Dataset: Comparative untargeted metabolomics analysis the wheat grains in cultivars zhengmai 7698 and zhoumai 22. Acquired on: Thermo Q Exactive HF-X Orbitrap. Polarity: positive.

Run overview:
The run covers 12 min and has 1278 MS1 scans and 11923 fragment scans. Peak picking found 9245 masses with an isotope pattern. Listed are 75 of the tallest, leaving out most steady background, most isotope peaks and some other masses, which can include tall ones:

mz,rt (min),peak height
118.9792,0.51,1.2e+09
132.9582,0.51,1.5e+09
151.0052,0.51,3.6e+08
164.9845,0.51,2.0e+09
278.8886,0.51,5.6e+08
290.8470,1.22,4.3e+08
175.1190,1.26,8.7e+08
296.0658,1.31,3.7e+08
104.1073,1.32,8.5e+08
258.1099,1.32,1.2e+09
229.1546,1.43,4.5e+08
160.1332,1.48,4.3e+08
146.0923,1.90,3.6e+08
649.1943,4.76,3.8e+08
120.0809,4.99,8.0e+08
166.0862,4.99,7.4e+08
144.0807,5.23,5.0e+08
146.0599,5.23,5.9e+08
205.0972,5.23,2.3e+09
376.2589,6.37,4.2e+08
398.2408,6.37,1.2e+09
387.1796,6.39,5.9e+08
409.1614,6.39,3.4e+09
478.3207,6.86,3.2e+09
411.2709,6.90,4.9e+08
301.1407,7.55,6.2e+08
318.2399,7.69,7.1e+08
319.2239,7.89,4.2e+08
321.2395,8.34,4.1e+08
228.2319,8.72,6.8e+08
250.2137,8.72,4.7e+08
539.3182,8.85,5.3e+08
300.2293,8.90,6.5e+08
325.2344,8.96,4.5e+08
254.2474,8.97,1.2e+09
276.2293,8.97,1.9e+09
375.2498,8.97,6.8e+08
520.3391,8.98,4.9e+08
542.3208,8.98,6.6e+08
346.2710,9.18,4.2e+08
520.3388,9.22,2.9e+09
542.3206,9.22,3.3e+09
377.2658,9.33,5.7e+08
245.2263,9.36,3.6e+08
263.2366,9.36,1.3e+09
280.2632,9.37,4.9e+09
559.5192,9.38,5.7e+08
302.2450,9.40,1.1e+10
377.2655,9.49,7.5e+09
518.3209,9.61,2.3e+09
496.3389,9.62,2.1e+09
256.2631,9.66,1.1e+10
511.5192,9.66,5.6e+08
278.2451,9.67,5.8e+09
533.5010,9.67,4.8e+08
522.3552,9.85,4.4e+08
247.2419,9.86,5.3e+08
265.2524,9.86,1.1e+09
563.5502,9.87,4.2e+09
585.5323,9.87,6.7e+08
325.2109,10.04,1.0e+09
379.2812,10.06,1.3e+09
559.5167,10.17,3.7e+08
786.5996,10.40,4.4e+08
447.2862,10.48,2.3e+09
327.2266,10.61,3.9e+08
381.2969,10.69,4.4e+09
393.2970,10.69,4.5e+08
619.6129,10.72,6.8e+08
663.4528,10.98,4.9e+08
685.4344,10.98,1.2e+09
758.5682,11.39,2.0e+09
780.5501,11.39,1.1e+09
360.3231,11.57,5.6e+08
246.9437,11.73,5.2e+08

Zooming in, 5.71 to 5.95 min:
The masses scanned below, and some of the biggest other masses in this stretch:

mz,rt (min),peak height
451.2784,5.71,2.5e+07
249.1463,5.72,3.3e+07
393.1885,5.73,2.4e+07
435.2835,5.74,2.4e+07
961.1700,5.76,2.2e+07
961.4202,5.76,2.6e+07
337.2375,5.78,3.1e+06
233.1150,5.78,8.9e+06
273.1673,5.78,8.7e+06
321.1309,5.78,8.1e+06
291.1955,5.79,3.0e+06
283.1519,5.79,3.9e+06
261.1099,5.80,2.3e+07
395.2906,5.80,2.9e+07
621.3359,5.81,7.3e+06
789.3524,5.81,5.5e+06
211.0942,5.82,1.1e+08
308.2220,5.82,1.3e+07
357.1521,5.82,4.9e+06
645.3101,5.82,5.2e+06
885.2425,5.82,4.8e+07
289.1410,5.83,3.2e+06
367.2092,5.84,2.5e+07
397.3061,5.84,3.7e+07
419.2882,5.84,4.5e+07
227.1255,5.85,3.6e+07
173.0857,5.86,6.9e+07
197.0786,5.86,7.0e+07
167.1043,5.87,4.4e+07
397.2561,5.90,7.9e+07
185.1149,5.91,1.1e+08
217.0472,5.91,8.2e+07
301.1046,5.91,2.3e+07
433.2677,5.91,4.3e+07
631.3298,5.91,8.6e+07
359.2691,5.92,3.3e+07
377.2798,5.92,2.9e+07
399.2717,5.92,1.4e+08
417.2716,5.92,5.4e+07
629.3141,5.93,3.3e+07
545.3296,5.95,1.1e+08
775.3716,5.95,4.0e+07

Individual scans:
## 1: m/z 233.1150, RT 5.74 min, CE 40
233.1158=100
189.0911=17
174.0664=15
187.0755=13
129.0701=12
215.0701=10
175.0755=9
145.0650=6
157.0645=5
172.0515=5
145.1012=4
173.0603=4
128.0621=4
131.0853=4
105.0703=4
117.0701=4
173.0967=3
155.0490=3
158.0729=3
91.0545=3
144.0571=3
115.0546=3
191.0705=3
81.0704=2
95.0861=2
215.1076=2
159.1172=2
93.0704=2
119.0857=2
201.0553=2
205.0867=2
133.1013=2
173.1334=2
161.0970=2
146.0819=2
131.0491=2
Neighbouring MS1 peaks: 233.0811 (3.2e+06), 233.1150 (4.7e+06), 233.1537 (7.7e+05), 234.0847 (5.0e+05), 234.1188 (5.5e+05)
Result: Likely formula C12H18O3 ([M+Na]+, ion C12H18NaO3+).

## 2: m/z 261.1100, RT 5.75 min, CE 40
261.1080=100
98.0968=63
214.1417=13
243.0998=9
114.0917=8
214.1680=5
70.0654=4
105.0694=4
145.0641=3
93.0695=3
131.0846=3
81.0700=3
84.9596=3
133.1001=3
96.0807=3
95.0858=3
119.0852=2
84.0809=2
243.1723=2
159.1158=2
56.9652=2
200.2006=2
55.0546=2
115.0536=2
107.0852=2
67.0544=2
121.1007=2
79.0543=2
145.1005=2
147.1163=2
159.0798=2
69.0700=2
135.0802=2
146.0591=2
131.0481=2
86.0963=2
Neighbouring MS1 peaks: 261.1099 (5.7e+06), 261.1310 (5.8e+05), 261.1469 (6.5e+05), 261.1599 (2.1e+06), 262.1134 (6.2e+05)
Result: Losses from the precursor: H2O to 243.0998. Small ions: 114.0917 C6H12NO+, 105.0694 C8H9+, 98.0968 C6H12N+, 70.0654 C4H8N+. Formula: undetermined. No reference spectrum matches.

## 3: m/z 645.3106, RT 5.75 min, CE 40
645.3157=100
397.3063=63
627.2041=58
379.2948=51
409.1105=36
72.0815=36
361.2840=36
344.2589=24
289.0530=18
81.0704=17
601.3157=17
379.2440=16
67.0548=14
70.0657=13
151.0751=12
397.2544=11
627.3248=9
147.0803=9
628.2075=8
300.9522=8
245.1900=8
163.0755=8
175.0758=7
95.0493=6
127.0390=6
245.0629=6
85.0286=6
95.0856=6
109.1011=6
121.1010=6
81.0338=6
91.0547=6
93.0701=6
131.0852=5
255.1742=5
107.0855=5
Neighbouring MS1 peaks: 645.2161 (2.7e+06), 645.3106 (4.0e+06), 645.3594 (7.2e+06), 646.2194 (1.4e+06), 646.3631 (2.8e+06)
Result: Small ions: 131.0852 C10H11+, 121.1010 C9H13+, 109.1011 C8H13+, 107.0855 C8H11+, 95.0856 C7H11+, 95.0493 C6H7O+, 93.0701 C7H9+, 91.0547 C7H7+, 85.0286 C4H5O2+, 81.0704 C6H9+, 81.0338 C5H5O+, 72.0815 C4H10N+, 70.0657 C4H8N+, 67.0548 C5H7+. Commonly read as 70.0657 (proline immonium), though other structures fit. Formula: undetermined. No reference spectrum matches. The spectrum may be mixed.

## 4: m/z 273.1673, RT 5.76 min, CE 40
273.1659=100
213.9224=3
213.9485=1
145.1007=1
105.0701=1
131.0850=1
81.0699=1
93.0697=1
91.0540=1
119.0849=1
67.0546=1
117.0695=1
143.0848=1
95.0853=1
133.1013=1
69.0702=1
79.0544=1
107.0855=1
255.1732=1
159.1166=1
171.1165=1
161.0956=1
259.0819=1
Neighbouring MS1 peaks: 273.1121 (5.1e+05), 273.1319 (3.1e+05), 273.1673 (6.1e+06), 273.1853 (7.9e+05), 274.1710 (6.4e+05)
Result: Tentative composition C18H23O2+. The selected precursor is its M+2 isotope peak. (p = 0.55)

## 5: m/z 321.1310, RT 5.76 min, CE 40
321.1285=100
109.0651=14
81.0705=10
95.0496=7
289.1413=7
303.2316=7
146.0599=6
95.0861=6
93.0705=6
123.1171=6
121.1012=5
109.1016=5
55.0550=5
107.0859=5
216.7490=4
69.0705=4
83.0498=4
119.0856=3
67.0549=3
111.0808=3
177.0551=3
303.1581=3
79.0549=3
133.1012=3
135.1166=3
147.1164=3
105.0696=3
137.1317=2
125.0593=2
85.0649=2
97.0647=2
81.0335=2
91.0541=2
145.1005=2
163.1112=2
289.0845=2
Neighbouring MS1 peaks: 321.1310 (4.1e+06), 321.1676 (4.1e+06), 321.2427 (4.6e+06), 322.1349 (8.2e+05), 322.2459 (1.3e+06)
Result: Small ions: 147.1164 C11H15+, 135.1166 C10H15+, 133.1012 C10H13+, 123.1171 C9H15+, 121.1012 C9H13+, 119.0856 C9H11+, 111.0808 C7H11O+, 109.1016 C8H13+, 109.0651 C7H9O+, 107.0859 C8H11+, 105.0696 C8H9+, 95.0861 C7H11+, 95.0496 C6H7O+, 93.0705 C7H9+, 91.0541 C7H7+, 85.0649 C5H9O+, 83.0498 C5H7O+, 81.0705 C6H9+, 79.0549 C6H7+, 69.0705 C5H9+, 67.0549 C5H7+, 55.0550 C4H7+. Formula: undetermined. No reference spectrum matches. The spectrum may be mixed.

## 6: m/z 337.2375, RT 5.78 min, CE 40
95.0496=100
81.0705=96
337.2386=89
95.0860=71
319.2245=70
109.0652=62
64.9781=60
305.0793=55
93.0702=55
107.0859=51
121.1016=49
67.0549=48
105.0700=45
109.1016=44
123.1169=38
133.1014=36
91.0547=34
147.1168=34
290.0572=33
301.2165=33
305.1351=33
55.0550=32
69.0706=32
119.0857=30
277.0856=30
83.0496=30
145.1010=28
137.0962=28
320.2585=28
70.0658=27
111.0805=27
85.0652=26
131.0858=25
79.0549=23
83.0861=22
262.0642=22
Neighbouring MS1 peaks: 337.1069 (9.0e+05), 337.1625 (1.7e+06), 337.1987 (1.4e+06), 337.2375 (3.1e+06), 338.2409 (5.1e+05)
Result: Losses from the precursor: 2 H2O to 301.2165. Small ions: 147.1168 C11H15+, 145.1010 C11H13+, 133.1014 C10H13+, 131.0858 C10H11+, 123.1169 C9H15+, 121.1016 C9H13+, 119.0857 C9H11+, 109.1016 C8H13+, 109.0652 C7H9O+, 107.0859 C8H11+, 105.0700 C8H9+, 95.0860 C7H11+, 95.0496 C6H7O+, 93.0702 C7H9+, 91.0547 C7H7+, 85.0652 C5H9O+, 83.0861 C6H11+, 83.0496 C5H7O+, 81.0705 C6H9+, 79.0549 C6H7+, 70.0658 C4H8N+, 69.0706 C5H9+, 67.0549 C5H7+, 55.0550 C4H7+. Commonly read as 91.0547 (benzyl or tropylium), 70.0658 (proline immonium), though other structures fit. Formula: undetermined. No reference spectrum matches. The spectrum may be mixed.

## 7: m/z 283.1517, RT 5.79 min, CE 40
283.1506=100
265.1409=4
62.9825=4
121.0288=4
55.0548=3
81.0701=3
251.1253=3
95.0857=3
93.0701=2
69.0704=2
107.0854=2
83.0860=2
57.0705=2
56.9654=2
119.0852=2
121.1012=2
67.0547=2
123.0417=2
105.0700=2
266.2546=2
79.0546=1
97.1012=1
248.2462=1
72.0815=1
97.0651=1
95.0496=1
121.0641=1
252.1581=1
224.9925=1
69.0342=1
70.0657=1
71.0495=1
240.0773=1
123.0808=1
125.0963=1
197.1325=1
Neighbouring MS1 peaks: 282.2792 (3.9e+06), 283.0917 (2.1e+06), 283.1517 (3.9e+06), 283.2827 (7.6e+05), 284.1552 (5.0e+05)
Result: Losses from the precursor: H2O to 265.1409, CH4O to 251.1253. Small ions: 125.0963 C8H13O+, 121.1012 C9H13+, 119.0852 C9H11+, 107.0854 C8H11+, 105.0700 C8H9+, 97.1012 C7H13+, 97.0651 C6H9O+, 95.0857 C7H11+, 93.0701 C7H9+, 83.0860 C6H11+, 81.0701 C6H9+, 79.0546 C6H7+, 72.0815 C4H10N+, 71.0495 C4H7O+, 70.0657 C4H8N+, 69.0704 C5H9+, 69.0342 C4H5O+, 67.0547 C5H7+, 57.0705 C4H9+, 55.0548 C4H7+. Commonly read as 70.0657 (proline immonium), though other structures fit. Formula: undetermined. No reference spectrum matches. The spectrum may be mixed.

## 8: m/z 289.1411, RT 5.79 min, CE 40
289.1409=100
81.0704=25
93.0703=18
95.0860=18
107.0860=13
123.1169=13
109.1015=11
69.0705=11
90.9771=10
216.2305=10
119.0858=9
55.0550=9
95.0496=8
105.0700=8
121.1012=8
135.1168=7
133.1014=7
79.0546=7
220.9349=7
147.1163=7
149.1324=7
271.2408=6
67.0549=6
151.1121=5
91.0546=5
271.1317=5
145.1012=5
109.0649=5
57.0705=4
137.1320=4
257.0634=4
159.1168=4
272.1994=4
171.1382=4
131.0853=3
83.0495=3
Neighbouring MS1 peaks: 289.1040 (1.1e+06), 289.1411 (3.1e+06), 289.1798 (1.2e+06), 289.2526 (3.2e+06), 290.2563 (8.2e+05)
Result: Likely formula C15H22O4 ([M+Na]+, ion C15H22NaO4+). (p = 0.97).
Peaks: 55.0550 = C4H7+; 57.0705 = C4H9+; 67.0549 = C5H7+; 69.0705 = C5H9+; 79.0546 = C6H7+; 81.0704 = C6H9+; 83.0495 = C5H7O+; 91.0546 = C7H7+ loss of C8H15NaO4; 93.0703 = C7H9+ loss of C8H13NaO4; 95.0496 = C6H7O+ loss of C9H15NaO3; 95.0860 = C7H11+ loss of C8H11NaO4; 105.0700 = C8H9+ loss of C7H13NaO4; 107.0860 = C8H11+ loss of C7H11NaO4; 109.0649 = C7H9O+ loss of C8H13NaO3; 109.1015 = C8H13+ loss of C7H9NaO4; 119.0858 = C9H11+ loss of C6H11NaO4; 121.1012 = C9H13+ loss of C6H9NaO4; 123.1169 = C9H15+ loss of C6H7NaO4; 131.0853 = C10H11+ loss of C5H11NaO4; 133.1014 = C10H13+ loss of C5H9NaO4; 135.1168 = C10H15+ loss of C5H7NaO4; 137.1320 = C10H17+ loss of C5H5NaO4; 145.1012 = C11H13+ loss of C4H9NaO4; 147.1163 = C11H15+ loss of C4H7NaO4; 149.1324 = C11H17+ loss of C4H5NaO4; 151.1121 = C10H15O+ loss of C5H7NaO3; 159.1168 = C12H15+ loss of C3H7NaO4; 171.1382 = C10H19O2+ loss of C5H3NaO2; 271.1317 = C15H20NaO3+ loss of H2O; 289.1409 = precursor

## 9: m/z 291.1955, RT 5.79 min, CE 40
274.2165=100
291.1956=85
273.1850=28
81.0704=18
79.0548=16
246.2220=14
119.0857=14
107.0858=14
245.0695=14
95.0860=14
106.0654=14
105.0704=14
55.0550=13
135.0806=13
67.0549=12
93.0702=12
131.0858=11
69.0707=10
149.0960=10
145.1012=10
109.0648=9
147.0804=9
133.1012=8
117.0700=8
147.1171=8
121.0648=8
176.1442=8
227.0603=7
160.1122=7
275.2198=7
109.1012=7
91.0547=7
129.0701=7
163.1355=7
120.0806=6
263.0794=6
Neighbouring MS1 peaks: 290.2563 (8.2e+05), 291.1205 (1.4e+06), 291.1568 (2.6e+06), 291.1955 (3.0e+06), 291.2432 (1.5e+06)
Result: Composition C18H27O3+; not identified further. (p = 1.00) The spectrum may be mixed.
Peaks: 55.0550 = C4H7+; 67.0549 = C5H7+; 69.0707 = C5H9+; 79.0548 = C6H7+; 81.0704 = C6H9+; 91.0547 = C7H7+; 93.0702 = C7H9+ loss of C11H18O3; 95.0860 = C7H11+ loss of C11H16O3; 105.0704 = C8H9+ loss of C10H18O3; 107.0858 = C8H11+ loss of C10H16O3; 109.0648 = C7H9O+ loss of C11H18O2; 109.1012 = C8H13+ loss of C10H14O3; 117.0700 = C9H9+ loss of C9H18O3; 119.0857 = C9H11+ loss of C9H16O3; 121.0648 = C8H9O+ loss of C10H18O2; 129.0701 = C10H9+ loss of C8H18O3; 131.0858 = C10H11+ loss of C8H16O3; 133.1012 = C10H13+ loss of C8H14O3; 135.0806 = C9H11O+ loss of C9H16O2; 145.1012 = C11H13+ loss of C7H14O3; 147.0804 = C10H11O+ loss of C8H16O2; 147.1171 = C11H15+ loss of C7H12O3; 149.0960 = C10H13O+ loss of C8H14O2; 273.1850 = C18H25O2+ loss of H2O; 291.1956 = precursor

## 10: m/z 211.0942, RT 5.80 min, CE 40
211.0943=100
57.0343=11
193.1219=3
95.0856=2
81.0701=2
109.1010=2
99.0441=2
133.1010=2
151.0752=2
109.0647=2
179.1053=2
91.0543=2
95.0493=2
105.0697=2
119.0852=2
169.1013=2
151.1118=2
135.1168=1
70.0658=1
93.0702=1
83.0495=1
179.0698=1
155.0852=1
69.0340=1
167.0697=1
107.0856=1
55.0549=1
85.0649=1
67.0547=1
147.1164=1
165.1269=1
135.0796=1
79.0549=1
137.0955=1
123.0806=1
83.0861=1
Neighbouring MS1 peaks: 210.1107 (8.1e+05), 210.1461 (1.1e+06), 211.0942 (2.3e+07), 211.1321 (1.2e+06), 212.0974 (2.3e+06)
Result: Small ions: 109.1010 C8H13+, 95.0856 C7H11+, 85.0649 C5H9O+, 83.0861 C6H11+, 83.0495 C5H7O+, 81.0701 C6H9+, 70.0658 C4H8N+, 69.0340 C4H5O+, 67.0547 C5H7+, 57.0343 C3H5O+, 55.0549 C4H7+. Formula: undetermined. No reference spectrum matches.

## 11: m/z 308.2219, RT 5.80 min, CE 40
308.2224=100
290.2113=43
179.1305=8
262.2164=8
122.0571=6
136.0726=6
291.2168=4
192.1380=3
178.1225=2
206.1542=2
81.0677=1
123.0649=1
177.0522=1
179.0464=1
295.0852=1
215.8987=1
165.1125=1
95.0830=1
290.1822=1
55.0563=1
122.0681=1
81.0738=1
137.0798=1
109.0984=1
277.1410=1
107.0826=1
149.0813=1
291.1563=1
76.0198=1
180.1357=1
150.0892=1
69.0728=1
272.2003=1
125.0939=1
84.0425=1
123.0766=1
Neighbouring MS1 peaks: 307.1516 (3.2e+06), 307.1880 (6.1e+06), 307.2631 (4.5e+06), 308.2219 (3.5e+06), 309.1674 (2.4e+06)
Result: Composition C18H30NO3+; not identified further. This ion alone may not settle the call. (p = 0.98).
Peaks: 178.1225 = C11H16NO+ loss of C7H14O2; 179.1305 = C11H17NO+•; 192.1380 = C12H18NO+ loss of C6H12O2; 262.2164 = C17H28NO+ loss of CH2O2; 290.2113 = C18H28NO2+ loss of H2O; 308.2224 = precursor

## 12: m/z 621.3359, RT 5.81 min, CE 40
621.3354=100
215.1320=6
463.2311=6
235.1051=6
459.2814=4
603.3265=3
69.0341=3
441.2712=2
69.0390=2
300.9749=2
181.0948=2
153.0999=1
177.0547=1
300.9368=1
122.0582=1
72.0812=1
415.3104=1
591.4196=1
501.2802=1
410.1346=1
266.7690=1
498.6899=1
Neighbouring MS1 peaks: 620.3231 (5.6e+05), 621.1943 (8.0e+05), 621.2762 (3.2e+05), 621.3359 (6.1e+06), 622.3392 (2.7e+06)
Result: Losses from the precursor: H2O to 603.3265. Small ions: 72.0812 C4H10N+, 69.0341 C4H5O+. Formula: undetermined. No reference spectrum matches.

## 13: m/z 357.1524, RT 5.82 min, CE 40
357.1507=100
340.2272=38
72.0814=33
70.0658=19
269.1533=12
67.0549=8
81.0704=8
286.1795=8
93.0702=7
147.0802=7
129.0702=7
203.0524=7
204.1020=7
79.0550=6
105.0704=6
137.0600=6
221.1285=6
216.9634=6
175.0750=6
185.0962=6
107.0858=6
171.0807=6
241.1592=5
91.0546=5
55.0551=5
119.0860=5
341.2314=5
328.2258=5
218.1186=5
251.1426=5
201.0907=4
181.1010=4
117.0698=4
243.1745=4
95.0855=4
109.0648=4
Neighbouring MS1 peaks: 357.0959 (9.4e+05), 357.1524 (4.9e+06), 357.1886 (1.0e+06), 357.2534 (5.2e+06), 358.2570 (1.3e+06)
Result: Small ions: 129.0702 C10H9+, 119.0860 C9H11+, 117.0698 C9H9+, 107.0858 C8H11+, 105.0704 C8H9+, 95.0855 C7H11+, 93.0702 C7H9+, 91.0546 C7H7+, 81.0704 C6H9+, 79.0550 C6H7+, 72.0814 C4H10N+, 70.0658 C4H8N+, 67.0549 C5H7+, 55.0551 C4H7+. Commonly read as 70.0658 (proline immonium), though other structures fit. Formula: undetermined. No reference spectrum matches. The spectrum may be mixed.

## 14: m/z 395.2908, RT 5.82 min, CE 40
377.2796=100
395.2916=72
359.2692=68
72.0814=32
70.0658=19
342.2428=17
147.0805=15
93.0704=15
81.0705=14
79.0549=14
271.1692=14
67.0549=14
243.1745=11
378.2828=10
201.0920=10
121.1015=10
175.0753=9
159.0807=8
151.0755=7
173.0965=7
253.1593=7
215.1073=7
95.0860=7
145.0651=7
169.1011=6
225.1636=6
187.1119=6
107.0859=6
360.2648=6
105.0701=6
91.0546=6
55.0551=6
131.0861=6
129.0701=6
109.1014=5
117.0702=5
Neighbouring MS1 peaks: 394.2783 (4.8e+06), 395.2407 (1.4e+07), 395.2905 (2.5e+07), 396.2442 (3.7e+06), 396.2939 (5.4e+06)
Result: Composition C22H39N2O4+; not identified further. (p = 0.97).
Peaks: 55.0551 = C4H7+; 67.0549 = C5H7+; 70.0658 = C4H8N+; 72.0814 = C4H10N+; 79.0549 = C6H7+; 81.0705 = C6H9+; 91.0546 = C7H7+; 93.0704 = C7H9+; 95.0860 = C7H11+; 105.0701 = C8H9+; 107.0859 = C8H11+; 109.1014 = C8H13+; 117.0702 = C9H9+; 121.1015 = C9H13+; 129.0701 = C10H9+; 131.0861 = C10H11+; 145.0651 = C10H9O+; 147.0805 = C10H11O+; 151.0755 = C9H11O2+; 159.0807 = C11H11O+; 169.1011 = C13H13+; 173.0965 = C12H13O+; 175.0753 = C11H11O2+; 187.1119 = C13H15O+; 201.0920 = C13H13O2+; 215.1073 = C14H15O2+; 342.2428 = C22H32NO2+ loss of 2 H2O + NH3; 359.2692 = C22H35N2O2+ loss of 2 H2O; 377.2796 = C22H37N2O3+ loss of H2O; 395.2916 = precursor

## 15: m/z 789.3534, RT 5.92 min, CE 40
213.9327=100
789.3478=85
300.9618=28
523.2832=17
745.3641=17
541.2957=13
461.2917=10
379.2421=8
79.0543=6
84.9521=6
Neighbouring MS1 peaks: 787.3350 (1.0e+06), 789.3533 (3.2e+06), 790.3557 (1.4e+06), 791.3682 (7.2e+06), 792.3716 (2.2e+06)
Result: Losses from the precursor: CO2 to 745.3641. Small ions: 79.0543 C6H7+. Formula: undetermined. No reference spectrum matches.

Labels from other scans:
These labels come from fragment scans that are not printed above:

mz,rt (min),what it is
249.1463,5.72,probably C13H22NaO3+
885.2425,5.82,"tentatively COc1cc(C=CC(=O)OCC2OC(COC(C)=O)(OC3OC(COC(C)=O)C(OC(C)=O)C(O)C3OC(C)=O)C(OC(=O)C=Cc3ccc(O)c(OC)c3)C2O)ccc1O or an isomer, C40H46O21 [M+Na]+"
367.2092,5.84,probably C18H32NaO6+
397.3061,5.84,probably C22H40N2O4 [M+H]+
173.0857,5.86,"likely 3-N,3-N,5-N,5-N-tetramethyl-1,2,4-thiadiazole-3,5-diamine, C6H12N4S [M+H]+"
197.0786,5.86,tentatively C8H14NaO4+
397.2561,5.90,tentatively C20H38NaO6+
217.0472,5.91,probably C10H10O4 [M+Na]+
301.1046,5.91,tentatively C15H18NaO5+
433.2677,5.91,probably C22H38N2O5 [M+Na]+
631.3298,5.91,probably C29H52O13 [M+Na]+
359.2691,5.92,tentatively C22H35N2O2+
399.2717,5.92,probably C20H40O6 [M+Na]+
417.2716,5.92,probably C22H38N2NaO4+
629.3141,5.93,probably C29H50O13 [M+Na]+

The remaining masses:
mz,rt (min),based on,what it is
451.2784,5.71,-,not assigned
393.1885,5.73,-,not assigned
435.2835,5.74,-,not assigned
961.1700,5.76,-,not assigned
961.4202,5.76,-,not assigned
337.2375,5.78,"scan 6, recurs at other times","not assigned (perhaps background, or a peak's tail)"
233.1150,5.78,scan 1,probably C12H18O3 [M+Na]+
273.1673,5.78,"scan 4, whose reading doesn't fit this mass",not assigned
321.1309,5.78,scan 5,not assigned
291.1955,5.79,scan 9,C18H27O3+ (the spectrum may be mixed)
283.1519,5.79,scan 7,not assigned
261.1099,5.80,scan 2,not assigned
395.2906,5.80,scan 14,C22H39N2O4+
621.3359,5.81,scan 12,not assigned
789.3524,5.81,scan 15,not assigned
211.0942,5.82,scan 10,not assigned
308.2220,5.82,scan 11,probably C18H30NO3+
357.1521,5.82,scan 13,not assigned
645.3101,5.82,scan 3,not assigned
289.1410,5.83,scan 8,probably C15H22O4 [M+Na]+
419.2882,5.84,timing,probably [M+Na]+ of the molecule that gives 397.3061 (C22H40N2O4)
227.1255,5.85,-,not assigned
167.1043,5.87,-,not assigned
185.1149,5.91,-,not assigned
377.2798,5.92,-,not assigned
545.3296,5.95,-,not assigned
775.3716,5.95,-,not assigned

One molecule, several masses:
- At 5.84 min, 2 masses probably come from one molecule, C22H40N2O4: 397.3061 [M+H]+ and 419.2882 [M+Na]+.